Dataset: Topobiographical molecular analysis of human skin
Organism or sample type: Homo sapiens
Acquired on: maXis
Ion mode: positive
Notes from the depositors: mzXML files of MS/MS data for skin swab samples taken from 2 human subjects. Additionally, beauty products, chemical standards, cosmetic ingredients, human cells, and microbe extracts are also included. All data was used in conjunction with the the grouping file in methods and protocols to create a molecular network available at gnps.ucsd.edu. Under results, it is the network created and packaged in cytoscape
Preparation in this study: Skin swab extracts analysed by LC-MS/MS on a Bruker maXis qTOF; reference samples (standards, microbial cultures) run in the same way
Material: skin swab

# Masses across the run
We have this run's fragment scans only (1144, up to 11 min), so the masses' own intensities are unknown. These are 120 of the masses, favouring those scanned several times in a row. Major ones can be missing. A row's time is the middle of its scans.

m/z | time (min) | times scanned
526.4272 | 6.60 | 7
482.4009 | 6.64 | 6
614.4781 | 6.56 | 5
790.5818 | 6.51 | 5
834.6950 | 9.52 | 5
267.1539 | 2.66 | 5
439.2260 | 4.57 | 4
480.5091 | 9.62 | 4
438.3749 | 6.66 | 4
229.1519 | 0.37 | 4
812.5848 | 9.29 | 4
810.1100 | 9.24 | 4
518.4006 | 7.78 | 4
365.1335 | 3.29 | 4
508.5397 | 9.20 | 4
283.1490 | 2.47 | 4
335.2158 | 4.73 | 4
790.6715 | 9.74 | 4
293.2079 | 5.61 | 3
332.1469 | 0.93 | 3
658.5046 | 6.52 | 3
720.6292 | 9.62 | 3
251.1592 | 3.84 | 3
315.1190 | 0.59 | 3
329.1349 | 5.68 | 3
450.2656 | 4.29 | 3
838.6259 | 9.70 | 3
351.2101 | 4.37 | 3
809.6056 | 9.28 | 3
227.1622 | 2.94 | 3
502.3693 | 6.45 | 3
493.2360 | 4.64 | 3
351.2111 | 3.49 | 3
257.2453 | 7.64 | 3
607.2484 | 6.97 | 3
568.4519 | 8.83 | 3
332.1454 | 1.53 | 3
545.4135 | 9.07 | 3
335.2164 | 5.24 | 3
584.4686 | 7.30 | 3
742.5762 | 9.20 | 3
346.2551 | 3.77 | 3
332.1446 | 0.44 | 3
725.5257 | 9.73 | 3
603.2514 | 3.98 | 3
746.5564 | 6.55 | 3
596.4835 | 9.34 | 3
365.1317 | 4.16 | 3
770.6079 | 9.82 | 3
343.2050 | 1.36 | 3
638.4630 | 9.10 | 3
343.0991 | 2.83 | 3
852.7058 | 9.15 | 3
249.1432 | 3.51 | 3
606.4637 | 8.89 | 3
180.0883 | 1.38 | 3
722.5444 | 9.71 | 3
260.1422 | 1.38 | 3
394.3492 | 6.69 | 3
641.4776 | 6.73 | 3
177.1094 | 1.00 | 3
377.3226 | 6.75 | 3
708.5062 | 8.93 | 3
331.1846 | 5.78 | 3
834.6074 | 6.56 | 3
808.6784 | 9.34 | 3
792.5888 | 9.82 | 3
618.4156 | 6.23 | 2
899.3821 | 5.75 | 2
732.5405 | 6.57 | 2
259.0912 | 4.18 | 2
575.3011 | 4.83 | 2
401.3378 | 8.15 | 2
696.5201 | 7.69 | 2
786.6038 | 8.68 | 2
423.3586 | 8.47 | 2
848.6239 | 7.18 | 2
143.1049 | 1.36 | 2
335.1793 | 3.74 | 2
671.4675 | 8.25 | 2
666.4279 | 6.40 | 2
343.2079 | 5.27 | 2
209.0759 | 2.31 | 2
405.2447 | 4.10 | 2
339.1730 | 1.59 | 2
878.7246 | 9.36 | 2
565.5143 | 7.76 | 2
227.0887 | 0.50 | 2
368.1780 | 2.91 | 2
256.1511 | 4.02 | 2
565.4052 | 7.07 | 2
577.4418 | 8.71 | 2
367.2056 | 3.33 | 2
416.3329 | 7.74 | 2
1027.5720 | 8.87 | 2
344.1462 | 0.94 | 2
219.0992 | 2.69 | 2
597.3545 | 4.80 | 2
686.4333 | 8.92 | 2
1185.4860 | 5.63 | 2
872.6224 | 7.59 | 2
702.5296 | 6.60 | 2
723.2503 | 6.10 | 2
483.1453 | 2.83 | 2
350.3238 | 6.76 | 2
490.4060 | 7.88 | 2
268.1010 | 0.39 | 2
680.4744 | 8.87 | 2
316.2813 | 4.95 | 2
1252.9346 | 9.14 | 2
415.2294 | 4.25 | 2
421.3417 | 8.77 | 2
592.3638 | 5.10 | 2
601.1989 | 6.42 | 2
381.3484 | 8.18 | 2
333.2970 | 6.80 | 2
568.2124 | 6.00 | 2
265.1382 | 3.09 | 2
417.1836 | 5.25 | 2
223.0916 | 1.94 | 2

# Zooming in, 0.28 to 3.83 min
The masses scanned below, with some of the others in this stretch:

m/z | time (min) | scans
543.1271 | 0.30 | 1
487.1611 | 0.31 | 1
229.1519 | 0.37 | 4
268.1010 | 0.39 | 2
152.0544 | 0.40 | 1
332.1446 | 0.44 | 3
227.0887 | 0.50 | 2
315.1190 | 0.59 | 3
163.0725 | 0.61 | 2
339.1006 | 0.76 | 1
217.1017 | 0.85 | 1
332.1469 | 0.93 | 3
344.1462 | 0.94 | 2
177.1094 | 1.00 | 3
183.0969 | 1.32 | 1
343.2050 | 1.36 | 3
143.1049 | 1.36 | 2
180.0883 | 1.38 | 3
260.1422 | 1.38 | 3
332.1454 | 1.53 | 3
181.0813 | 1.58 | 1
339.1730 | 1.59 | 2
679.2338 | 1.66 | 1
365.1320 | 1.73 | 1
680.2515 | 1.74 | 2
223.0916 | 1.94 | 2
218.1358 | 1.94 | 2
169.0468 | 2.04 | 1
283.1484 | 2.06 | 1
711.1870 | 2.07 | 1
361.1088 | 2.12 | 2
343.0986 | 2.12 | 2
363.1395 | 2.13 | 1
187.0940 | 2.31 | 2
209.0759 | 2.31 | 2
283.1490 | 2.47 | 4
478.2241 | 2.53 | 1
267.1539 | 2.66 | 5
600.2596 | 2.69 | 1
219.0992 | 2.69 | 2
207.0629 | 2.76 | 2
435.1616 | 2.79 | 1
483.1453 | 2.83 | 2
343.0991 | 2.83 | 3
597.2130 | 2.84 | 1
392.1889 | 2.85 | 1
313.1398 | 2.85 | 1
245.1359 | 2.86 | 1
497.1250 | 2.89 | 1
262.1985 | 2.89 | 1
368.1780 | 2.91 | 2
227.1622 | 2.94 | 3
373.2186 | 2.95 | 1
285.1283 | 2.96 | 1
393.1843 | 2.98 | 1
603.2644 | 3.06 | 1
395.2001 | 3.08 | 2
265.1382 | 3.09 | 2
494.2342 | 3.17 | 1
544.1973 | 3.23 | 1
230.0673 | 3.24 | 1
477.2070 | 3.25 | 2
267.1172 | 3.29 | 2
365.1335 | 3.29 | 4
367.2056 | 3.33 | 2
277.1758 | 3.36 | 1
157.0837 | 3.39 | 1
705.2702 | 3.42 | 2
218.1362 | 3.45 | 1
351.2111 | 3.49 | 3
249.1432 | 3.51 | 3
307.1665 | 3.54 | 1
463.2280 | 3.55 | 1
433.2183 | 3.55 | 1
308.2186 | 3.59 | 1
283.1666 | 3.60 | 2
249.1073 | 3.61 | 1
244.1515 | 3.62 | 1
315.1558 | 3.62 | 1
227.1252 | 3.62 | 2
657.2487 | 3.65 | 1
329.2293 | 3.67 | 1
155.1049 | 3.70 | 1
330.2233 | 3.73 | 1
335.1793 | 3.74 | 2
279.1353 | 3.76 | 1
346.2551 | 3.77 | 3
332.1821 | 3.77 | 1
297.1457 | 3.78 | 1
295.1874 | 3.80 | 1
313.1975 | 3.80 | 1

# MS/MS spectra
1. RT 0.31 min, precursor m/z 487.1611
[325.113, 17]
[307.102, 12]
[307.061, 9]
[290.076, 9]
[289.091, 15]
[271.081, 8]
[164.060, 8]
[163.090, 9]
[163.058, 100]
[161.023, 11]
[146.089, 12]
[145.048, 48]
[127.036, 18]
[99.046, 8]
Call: The ion is C18H31O15+. (p = 0.94).
Annotated peaks:
- 127.036 = C6H7O3+
- 145.048 = C6H9O4+
- 161.023 = C9H5O3+
- 163.058 = C6H11O5+
- 289.091 = C12H17O8+
- 307.061 = C11H15O10+
- 307.102 = C12H19O9+
- 325.113 = C12H21O10+

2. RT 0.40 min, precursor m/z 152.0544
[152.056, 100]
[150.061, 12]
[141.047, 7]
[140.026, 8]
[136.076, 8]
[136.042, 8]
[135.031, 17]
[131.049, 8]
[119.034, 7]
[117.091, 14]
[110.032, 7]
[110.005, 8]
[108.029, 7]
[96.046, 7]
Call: Ion formula probably C4H10NO5+. Possibly formed in the source.

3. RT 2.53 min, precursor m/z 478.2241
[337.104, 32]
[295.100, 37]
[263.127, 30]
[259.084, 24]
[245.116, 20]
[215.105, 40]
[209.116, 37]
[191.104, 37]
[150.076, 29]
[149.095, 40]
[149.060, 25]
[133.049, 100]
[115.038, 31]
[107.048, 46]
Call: The ion is C21H36NO11+. (p = 1.00).
Annotated peaks:
- 107.048 = C7H7O+
- 115.038 = C5H7O3+
- 133.049 = C5H9O4+
- 149.060 = C9H9O2+
- 149.095 = C10H13O+
- 150.076 = C5H12NO4+
- 191.104 = C12H15O2+
- 209.116 = C12H17O3+
- 215.105 = C14H15O2+
- 245.116 = C15H17O3+
- 295.100 = C11H19O9+

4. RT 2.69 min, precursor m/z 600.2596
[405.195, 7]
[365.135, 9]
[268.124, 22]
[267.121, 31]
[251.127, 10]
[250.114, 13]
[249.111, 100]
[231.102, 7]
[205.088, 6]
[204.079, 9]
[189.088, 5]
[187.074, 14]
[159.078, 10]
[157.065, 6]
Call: [M+NH4]+ of C28H38O13: Lyoniresinol 9'-glucoside, COc1cc(C2c3c(cc(OC)c(O)c3OC)CC(CO)C2COC2OC(CO)C(O)C(O)C2O)cc(OC)c1O, or an isomer much like it. (p = 0.98).
Candidates for C28H38O13 [M+NH4]+, with the chance of each:
- Lyoniresinol 9'-glucoside, COc1cc(C2c3c(cc(OC)c(O)c3OC)CC(CO)C2COC2OC(CO)C(O)C(O)C2O)cc(OC)c1O: 0.46
- Lyoniresinol 9-glucoside, COc1cc(C2c3c(cc(OC)c(O)c3OC)CC(COC3OC(CO)C(O)C(O)C3O)C2CO)cc(OC)c1O: 0.25
- COc1cc(C2c3c(cc(OC)c(OC)c3O)CC(COC3OC(CO)C(O)C(O)C3O)C2CO)cc(O)c1OC: 0.04
- none of these: 0.25
Annotated peaks:
- 157.065 = C11H9O+
- 159.078 = C11H11O+
- 187.074 = C12H11O2+
- 189.088 = C12H13O2+
- 204.079 = C15H10N+
- 231.102 = C14H15O3+
- 249.111 = C14H17O4+
- 251.127 = C14H19O4+
- 267.121 = C14H19O5+
- 405.195 = C15H33O12+

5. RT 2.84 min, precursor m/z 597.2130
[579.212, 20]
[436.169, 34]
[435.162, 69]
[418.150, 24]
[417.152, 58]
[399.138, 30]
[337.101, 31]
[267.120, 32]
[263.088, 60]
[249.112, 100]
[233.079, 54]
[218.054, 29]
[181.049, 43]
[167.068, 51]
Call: Likely formula C28H36O14 ([M+H]+, ion C28H37O14+). This scan alone may not settle the call. (p = 0.88).
Annotated peaks:
- 167.068 = C9H11O3+
- 181.049 = C9H9O4+
- 233.079 = C13H13O4+
- 249.112 = C14H17O4+
- 263.088 = C14H15O5+
- 267.120 = C14H19O5+
- 399.138 = C22H23O7+
- 417.152 = C22H25O8+
- 435.162 = C22H27O9+

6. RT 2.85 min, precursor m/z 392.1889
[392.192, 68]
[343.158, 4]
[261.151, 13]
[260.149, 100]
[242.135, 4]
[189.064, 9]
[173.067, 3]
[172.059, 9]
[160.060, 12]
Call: Likely formula C18H25N5O5 ([M+H]+, ion C18H26N5O5+). This scan alone may not settle the call. (p = 0.82).
Candidates for C18H25N5O5 [M+H]+, with the chance of each:
- CCCCCC(O)c1cnc2c3ncn(C4OC(CO)C(O)C4O)c3ncn12 (in silico): 0.16
- CCCCCC(O)C#Cc1nc(N)c2ncn(C3OC(CO)C(O)C3O)c2n1: 0.09
- none of these: 0.75
Annotated peaks:
- 172.059 = C7H10NO4+
- 260.149 = C13H18N5O+
- 392.192 = C18H26N5O5+ (precursor)

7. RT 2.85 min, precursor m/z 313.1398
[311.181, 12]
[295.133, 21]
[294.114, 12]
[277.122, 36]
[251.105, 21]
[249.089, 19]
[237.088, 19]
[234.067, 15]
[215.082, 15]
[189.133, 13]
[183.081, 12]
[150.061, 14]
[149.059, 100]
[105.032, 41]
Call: Ion formula probably C19H21O4+. This scan alone may not settle the call. (p = 0.67).
Annotated peaks:
- 105.032 = C7H5O+
- 149.059 = C9H9O2+
- 183.081 = C13H11O+
- 215.082 = C17H11+
- 237.088 = C16H13O2+
- 249.089 = C17H13O2+
- 251.105 = C17H15O2+
- 277.122 = C19H17O2+
- 295.133 = C19H19O3+

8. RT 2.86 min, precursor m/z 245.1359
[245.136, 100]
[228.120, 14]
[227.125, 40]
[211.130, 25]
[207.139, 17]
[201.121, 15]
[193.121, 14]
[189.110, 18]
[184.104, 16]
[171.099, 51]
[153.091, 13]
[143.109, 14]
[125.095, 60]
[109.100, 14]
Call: Ion formula probably C12H21O5+. This scan alone may not settle the call.

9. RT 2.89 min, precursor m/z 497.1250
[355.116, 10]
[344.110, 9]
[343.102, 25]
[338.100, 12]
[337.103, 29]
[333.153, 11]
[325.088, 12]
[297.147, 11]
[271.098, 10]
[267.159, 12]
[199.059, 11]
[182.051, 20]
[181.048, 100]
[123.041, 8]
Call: Likely formula C22H24O13 ([M+H]+, ion C22H25O13+). This scan alone may not settle the call. (p = 0.71).
Candidates for C22H24O13 [M+H]+, with the chance of each:
- COc1cc(C(=O)OCC2OC(Oc3ccc(O)c(C(=O)O)c3)C(O)C(O)C2O)cc(OC)c1O: 0.06
- COc1cc(C(=O)OCC2OC(Oc3cc(C(=O)O)ccc3O)C(O)C(O)C2O)cc(OC)c1O: 0.04
- none of these: 0.90
Annotated peaks:
- 181.048 = C9H9O4+
- 199.059 = C9H11O5+
- 297.147 = C19H21O3+
- 325.088 = C15H17O8+
- 337.103 = C20H17O5+
- 343.102 = C15H19O9+
- 355.116 = C20H19O6+

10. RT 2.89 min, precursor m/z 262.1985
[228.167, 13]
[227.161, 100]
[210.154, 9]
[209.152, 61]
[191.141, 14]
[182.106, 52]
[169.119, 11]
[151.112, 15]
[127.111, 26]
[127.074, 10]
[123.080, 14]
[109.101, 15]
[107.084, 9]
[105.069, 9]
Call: Likely formula C13H24O4 ([M+NH4]+, ion C13H28NO4+). This scan alone may not settle the call. (p = 0.71).
Annotated peaks:
- 105.069 = C8H9+
- 107.084 = C8H11+
- 109.101 = C8H13+
- 123.080 = C8H11O+
- 127.074 = C7H11O2+
- 127.111 = C8H15O+
- 151.112 = C10H15O+
- 191.141 = C13H19O+
- 209.152 = C13H21O2+
- 227.161 = C13H23O3+

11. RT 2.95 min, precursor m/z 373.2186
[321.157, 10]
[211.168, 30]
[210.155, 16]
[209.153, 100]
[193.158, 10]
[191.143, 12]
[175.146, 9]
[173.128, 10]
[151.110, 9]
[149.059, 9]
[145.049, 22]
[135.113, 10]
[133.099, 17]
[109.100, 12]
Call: Ion formula probably C19H33O7+. (p = 0.57).
Annotated peaks:
- 109.100 = C8H13+
- 133.099 = C10H13+
- 145.049 = C6H9O4+
- 149.059 = C9H9O2+
- 151.110 = C10H15O+
- 175.146 = C13H19+
- 191.143 = C13H19O+
- 193.158 = C13H21O+
- 209.153 = C13H21O2+
- 211.168 = C13H23O2+

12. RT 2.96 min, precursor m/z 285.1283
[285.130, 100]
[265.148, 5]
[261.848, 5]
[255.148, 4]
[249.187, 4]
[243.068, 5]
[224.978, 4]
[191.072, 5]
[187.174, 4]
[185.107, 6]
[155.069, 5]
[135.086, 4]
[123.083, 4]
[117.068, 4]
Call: Ion formula probably C12H22NaO6+. This ion alone may not settle the call.

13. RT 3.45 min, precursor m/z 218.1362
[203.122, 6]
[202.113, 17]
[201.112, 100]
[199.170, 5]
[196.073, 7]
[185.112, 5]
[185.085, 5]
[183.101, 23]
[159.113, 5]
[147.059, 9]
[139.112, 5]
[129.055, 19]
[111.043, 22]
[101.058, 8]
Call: Ion formula probably C10H20NO4+. This scan alone may not settle the call. (p = 0.54).
Candidates for C10H16O4 [M+NH4]+, with the chance of each:
- 1,6-dioxacyclododecane-7,12-dione, O=C1CCCCC(=O)OCCCCO1: 0.07
- 2,2-dimethyl-1,4-dioxecane-5,10-dione, CC1(C)COC(=O)CCCCC(=O)O1: 0.06
- 2,3-dimethyl-1,4-dioxecane-5,10-dione, CC1OC(=O)CCCCC(=O)OC1C: 0.05
- none of these: 0.82
Annotated peaks:
- 101.058 = C5H9O2+
- 111.043 = C6H7O2+
- 129.055 = C6H9O3+
- 139.112 = C9H15O+
- 183.101 = C10H15O3+
- 201.112 = C10H17O4+

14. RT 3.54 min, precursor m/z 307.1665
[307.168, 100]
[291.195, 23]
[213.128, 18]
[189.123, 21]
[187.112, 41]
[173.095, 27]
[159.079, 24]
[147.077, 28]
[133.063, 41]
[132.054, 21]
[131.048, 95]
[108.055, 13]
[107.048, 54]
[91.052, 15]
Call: Ion formula probably C21H23O2+. This scan alone may not settle the call. (p = 0.87).
Annotated peaks:
- 107.048 = C7H7O+
- 131.048 = C9H7O+
- 133.063 = C9H9O+
- 159.079 = C11H11O+
- 173.095 = C12H13O+
- 187.112 = C13H15O+
- 213.128 = C15H17O+
- 307.168 = C21H23O2+ (precursor)

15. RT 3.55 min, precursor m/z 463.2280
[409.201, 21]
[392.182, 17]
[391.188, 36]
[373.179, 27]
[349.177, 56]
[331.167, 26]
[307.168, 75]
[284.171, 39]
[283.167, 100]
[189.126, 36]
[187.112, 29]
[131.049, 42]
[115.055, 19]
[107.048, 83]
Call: Likely formula C25H34O8 ([M+H]+, ion C25H35O8+). (p = 0.96).
Candidates for C25H34O8 [M+H]+, with the chance of each:
- OCC1OC(OC(CCCCc2ccc(O)cc2)CCc2ccc(O)cc2)C(O)C(O)C1O: 0.10
- none of these: 0.90
Annotated peaks:
- 107.048 = C7H7O+
- 115.055 = C9H7+
- 131.049 = C9H7O+
- 187.112 = C13H15O+
- 189.126 = C13H17O+
- 283.167 = C19H23O2+
- 331.167 = C23H23O2+
- 349.177 = C23H25O3+
- 391.188 = C25H27O4+
- 409.201 = C25H29O5+

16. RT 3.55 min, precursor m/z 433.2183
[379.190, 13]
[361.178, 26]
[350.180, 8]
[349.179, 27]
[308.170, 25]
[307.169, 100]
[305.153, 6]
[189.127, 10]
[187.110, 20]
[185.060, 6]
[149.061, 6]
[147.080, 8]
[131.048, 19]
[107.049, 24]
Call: Likely formula C24H32O7 ([M+H]+, ion C24H33O7+). This scan alone may not settle the call. (p = 0.86).
Annotated peaks:
- 107.049 = C7H7O+
- 131.048 = C9H7O+
- 147.080 = C10H11O+
- 149.061 = C9H9O2+
- 185.060 = C12H9O2+
- 187.110 = C13H15O+
- 189.127 = C13H17O+
- 305.153 = C21H21O2+
- 307.169 = C21H23O2+
- 349.179 = C23H25O3+
- 361.178 = C24H25O3+
- 379.190 = C24H27O4+

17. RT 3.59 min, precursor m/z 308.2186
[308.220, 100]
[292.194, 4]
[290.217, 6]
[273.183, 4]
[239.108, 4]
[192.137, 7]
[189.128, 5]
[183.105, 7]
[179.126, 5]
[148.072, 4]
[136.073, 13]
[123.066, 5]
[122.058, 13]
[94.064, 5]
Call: Ion formula probably C18H30NO3+. This scan alone may not settle the call.

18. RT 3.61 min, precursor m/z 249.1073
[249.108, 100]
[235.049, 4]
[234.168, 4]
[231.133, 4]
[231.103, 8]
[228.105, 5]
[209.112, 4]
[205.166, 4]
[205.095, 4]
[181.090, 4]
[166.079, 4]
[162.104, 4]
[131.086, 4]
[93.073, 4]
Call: The ion is C12H18NaO4+. This ion alone may not settle the call.

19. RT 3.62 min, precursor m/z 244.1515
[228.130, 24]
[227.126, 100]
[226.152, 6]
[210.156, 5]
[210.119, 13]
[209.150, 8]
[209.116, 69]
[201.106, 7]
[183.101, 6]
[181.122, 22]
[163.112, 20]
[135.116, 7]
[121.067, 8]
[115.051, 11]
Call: Ion formula probably C12H22NO4+. This scan alone may not settle the call. (p = 0.77).
Annotated peaks:
- 135.116 = C10H15+
- 163.112 = C11H15O+
- 181.122 = C11H17O2+
- 183.101 = C10H15O3+
- 209.116 = C12H17O3+
- 227.126 = C12H19O4+

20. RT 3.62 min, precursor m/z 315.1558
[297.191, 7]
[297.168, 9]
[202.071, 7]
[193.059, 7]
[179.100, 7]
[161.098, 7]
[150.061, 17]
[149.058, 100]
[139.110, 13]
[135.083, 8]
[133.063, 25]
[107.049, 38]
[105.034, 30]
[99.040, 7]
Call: Likely Platyphyllonol, O=C(CCc1ccc(O)cc1)CC(O)CCc1ccc(O)cc1 or a close isomer (C19H22O4, [M+H]+). This scan alone may not settle the call. (p = 0.74).
Candidates for C19H22O4 [M+H]+, with the chance of each:
- Platyphyllonol, O=C(CCc1ccc(O)cc1)CC(O)CCc1ccc(O)cc1: 0.30
- none of these: 0.70
Annotated peaks:
- 105.034 = C7H5O+
- 107.049 = C7H7O+
- 133.063 = C9H9O+
- 139.110 = C9H15O+
- 149.058 = C9H9O2+

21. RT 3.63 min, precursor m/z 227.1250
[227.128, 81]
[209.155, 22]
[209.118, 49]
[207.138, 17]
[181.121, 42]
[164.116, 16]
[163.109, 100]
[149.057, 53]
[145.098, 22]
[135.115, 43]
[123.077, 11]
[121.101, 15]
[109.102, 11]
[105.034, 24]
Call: Likely formula C12H18O4 ([M+H]+, ion C12H19O4+). This scan alone may not settle the call. (p = 0.79).
Annotated peaks:
- 105.034 = C7H5O+
- 109.102 = C8H13+
- 121.101 = C9H13+
- 135.115 = C10H15+
- 149.057 = C9H9O2+
- 163.109 = C11H15O+
- 181.121 = C11H17O2+
- 209.118 = C12H17O3+
- 227.128 = C12H19O4+ (precursor)

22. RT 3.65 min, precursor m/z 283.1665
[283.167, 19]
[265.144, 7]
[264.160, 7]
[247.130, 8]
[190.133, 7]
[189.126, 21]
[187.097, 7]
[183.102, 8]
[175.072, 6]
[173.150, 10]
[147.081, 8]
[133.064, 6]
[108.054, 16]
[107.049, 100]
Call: Ion formula probably C19H23O2+. This scan alone may not settle the call. (p = 0.80).
Annotated peaks:
- 107.049 = C7H7O+
- 133.064 = C9H9O+
- 147.081 = C10H11O+
- 189.126 = C13H17O+
- 283.167 = C19H23O2+ (precursor)

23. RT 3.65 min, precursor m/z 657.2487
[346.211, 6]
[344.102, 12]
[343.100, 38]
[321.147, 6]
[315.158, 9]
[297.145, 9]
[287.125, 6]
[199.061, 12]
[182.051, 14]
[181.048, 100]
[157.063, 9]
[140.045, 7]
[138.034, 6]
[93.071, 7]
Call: Ion formula probably C34H41O13+. This scan alone may not settle the call. (p = 0.66).
Annotated peaks:
- 93.071 = C7H9+
- 157.063 = C11H9O+
- 181.048 = C9H9O4+
- 199.061 = C9H11O5+
- 287.125 = C17H19O4+
- 297.145 = C19H21O3+
- 315.158 = C19H23O4+
- 321.147 = C21H21O3+
- 343.100 = C15H19O9+

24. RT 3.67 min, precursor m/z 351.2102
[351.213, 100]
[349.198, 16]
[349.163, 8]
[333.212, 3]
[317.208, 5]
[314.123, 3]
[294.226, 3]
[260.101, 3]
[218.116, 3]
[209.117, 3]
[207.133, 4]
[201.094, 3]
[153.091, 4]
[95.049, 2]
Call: Ion formula probably C18H32NaO5+. This ion alone may not settle the call.

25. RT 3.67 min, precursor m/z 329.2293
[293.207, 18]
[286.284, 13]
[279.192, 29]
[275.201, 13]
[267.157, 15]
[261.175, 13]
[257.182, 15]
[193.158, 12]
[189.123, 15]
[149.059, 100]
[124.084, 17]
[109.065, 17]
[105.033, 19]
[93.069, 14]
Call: Ion formula probably C18H33O5+. This scan alone may not settle the call. (p = 0.76).
Annotated peaks:
- 93.069 = C7H9+
- 105.033 = C7H5O+
- 109.065 = C7H9O+
- 149.059 = C9H9O2+
- 193.158 = C13H21O+
- 267.157 = C15H23O4+
- 275.201 = C18H27O2+
- 279.192 = C17H27O3+
- 293.207 = C18H29O3+

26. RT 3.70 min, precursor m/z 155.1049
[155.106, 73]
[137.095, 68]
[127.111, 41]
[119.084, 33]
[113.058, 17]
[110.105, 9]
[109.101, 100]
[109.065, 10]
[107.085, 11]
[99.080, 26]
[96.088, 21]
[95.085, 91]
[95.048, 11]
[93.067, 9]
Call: Likely formula C9H14O2 ([M+H]+, ion C9H15O2+). (p = 0.87).
Candidates for C9H14O2 [M+H]+, with the chance of each:
- 5-pent-1-enyloxolan-2-one, CCCC=CC1CCC(=O)O1: 0.13
- 5-(3-methylbut-1-enyl)oxolan-2-one, CC(C)C=CC1CCC(=O)O1: 0.04
- none of these: 0.83
Annotated peaks:
- 95.048 = C6H7O+
- 95.085 = C7H11+
- 99.080 = C6H11O+
- 107.085 = C8H11+
- 109.065 = C7H9O+
- 109.101 = C8H13+
- 113.058 = C6H9O2+
- 119.084 = C9H11+
- 127.111 = C8H15O+
- 137.095 = C9H13O+
- 155.106 = C9H15O2+ (precursor)

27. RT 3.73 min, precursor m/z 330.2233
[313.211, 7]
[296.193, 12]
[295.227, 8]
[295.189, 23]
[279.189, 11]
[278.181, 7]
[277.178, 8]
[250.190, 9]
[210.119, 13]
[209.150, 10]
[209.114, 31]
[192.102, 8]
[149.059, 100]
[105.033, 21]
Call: Ion formula probably C17H32NO5+. This scan alone may not settle the call. (p = 0.74).
Annotated peaks:
- 105.033 = C7H5O+
- 149.059 = C9H9O2+
- 209.150 = C13H21O2+
- 277.178 = C17H25O3+
- 295.189 = C17H27O4+

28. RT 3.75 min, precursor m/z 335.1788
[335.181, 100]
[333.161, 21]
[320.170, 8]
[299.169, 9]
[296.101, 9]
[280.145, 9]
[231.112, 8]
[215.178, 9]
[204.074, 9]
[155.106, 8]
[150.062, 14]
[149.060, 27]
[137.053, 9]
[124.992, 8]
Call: Ion formula probably C17H28NaO5+. This ion alone may not settle the call.

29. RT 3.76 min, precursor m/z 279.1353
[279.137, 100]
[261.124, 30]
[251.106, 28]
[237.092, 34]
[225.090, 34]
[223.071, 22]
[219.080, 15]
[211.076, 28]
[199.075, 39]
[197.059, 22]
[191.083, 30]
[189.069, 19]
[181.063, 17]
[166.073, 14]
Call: Ion formula probably C19H19O2+. (p = 0.59).
Annotated peaks:
- 181.063 = C13H9O+
- 189.069 = C15H9+
- 191.083 = C15H11+
- 197.059 = C13H9O2+
- 199.075 = C13H11O2+
- 211.076 = C14H11O2+
- 219.080 = C16H11O+
- 225.090 = C15H13O2+
- 237.092 = C16H13O2+
- 251.106 = C17H15O2+
- 261.124 = C19H17O+
- 279.137 = C19H19O2+ (precursor)

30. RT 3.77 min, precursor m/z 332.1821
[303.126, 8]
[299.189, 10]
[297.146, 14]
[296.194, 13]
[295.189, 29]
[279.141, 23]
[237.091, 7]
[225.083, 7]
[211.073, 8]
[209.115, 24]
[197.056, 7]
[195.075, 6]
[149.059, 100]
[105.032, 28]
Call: Ion formula probably C19H26NO4+. This scan alone may not settle the call. (p = 0.79).
Annotated peaks:
- 105.032 = C7H5O+
- 149.059 = C9H9O2+
- 209.115 = C12H17O3+
- 237.091 = C16H13O2+
- 297.146 = C19H21O3+

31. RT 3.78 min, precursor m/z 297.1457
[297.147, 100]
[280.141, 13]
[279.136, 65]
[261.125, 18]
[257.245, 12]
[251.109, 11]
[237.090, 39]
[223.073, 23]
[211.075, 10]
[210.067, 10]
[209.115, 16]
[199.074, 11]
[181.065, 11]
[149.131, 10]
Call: Likely formula C19H20O3 ([M+H]+, ion C19H21O3+). This scan alone may not settle the call. (p = 0.76).
Annotated peaks:
- 149.131 = C11H17+
- 181.065 = C13H9O+
- 199.074 = C13H11O2+
- 209.115 = C12H17O3+
- 211.075 = C14H11O2+
- 223.073 = C15H11O2+
- 237.090 = C16H13O2+
- 261.125 = C19H17O+
- 279.136 = C19H19O2+
- 297.147 = C19H21O3+ (precursor)

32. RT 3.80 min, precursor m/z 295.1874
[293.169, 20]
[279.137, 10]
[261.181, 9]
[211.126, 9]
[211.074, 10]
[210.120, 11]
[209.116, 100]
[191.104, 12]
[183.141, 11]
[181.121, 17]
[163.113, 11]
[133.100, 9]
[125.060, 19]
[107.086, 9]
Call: Ion formula probably C17H27O4+. This scan alone may not settle the call. (p = 0.81).
Annotated peaks:
- 107.086 = C8H11+
- 125.060 = C7H9O2+
- 133.100 = C10H13+
- 181.121 = C11H17O2+
- 191.104 = C12H15O2+
- 209.116 = C12H17O3+

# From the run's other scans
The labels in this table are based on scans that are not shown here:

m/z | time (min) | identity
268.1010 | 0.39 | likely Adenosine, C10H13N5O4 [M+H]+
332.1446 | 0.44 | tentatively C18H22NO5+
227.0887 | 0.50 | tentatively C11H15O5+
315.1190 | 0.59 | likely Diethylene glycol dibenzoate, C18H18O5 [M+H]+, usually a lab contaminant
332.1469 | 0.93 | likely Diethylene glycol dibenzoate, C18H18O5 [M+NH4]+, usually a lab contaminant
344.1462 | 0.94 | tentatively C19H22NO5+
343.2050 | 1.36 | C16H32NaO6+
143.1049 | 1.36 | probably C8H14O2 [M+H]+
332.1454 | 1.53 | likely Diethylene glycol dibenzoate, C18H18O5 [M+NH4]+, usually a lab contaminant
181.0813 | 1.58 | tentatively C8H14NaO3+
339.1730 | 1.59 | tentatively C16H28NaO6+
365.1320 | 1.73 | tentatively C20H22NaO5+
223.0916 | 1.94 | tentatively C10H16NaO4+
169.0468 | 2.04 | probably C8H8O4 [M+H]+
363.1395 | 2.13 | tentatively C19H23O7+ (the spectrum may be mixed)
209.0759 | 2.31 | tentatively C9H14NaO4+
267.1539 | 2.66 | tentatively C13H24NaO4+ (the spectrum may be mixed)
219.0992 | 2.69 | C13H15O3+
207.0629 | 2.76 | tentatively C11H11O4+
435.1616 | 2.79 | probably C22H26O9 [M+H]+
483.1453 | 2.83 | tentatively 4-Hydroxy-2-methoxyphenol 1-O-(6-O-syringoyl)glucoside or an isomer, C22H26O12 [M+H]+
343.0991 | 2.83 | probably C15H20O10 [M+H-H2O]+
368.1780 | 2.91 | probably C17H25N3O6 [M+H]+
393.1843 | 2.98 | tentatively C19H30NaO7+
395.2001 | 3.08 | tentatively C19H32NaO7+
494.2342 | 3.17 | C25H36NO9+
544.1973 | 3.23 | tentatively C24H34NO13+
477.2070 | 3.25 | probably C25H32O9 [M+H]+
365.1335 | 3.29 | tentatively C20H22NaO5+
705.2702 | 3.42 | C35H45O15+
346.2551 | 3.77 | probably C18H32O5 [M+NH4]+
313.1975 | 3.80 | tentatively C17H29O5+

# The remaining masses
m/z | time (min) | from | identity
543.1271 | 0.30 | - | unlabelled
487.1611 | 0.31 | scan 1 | C18H31O15+
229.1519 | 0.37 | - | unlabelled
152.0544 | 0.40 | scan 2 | tentatively C4H10NO5+
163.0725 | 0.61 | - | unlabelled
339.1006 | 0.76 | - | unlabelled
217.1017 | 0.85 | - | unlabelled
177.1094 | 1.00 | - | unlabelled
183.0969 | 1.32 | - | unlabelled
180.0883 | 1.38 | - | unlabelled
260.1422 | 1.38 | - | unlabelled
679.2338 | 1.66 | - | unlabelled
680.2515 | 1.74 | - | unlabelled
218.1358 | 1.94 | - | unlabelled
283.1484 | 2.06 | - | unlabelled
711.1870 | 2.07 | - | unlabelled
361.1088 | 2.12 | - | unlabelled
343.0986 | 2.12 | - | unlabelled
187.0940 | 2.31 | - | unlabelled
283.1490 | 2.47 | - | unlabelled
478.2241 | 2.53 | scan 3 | C21H36NO11+
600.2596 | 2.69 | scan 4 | Lyoniresinol 9'-glucoside or an isomer, C28H38O13 [M+NH4]+
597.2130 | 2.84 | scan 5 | probably C28H36O14 [M+H]+
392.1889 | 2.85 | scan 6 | probably C18H25N5O5 [M+H]+
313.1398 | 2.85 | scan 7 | tentatively C19H21O4+
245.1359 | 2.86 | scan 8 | tentatively C12H21O5+
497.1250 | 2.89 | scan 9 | probably C22H24O13 [M+H]+
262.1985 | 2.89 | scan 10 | probably C13H24O4 [M+NH4]+
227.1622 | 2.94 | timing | probably [M+H-H2O]+ of the molecule that gives 262.1985 (C13H24O4)
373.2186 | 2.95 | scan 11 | tentatively C19H33O7+
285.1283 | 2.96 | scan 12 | tentatively C12H22NaO6+
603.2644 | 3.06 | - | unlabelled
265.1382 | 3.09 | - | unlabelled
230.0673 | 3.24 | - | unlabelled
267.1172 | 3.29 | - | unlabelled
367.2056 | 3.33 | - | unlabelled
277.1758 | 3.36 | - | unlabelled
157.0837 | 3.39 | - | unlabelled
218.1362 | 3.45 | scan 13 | tentatively C10H20NO4+
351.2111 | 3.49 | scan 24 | tentatively C18H32NaO5+
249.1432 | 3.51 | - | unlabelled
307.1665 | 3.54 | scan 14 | tentatively C21H23O2+
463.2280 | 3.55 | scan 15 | probably C25H34O8 [M+H]+
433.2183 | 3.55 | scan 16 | probably C24H32O7 [M+H]+
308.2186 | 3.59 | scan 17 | tentatively C18H30NO3+
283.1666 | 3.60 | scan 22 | tentatively C19H23O2+
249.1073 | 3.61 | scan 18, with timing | probably [M+Na]+ of the molecule that gives 227.1252 (C12H18O4)
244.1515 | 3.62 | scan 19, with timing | probably [M+NH4]+ of the molecule that gives 227.1252 (C12H18O4)
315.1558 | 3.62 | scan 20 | likely Platyphyllonol or an isomer, C19H22O4 [M+H]+
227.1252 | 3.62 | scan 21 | probably C12H18O4 [M+H]+
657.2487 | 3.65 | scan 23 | tentatively C34H41O13+
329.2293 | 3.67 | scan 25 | tentatively C18H33O5+
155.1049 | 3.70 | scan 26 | probably C9H14O2 [M+H]+
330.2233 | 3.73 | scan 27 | tentatively C17H32NO5+
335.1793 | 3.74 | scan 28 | tentatively C17H28NaO5+
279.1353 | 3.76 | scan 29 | tentatively C19H19O2+
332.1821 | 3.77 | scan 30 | tentatively C19H26NO4+
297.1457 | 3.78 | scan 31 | probably C19H20O3 [M+H]+
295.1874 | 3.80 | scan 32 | tentatively C17H27O4+

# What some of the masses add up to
- At 2.89 min, 2 masses probably come from one molecule, C13H24O4: 262.1985 [M+NH4]+ and 227.1622 [M+H-H2O]+.
- At 3.62 min, 3 masses probably come from one molecule, C12H18O4: 227.1252 [M+H]+, 249.1073 [M+Na]+ and 244.1515 [M+NH4]+.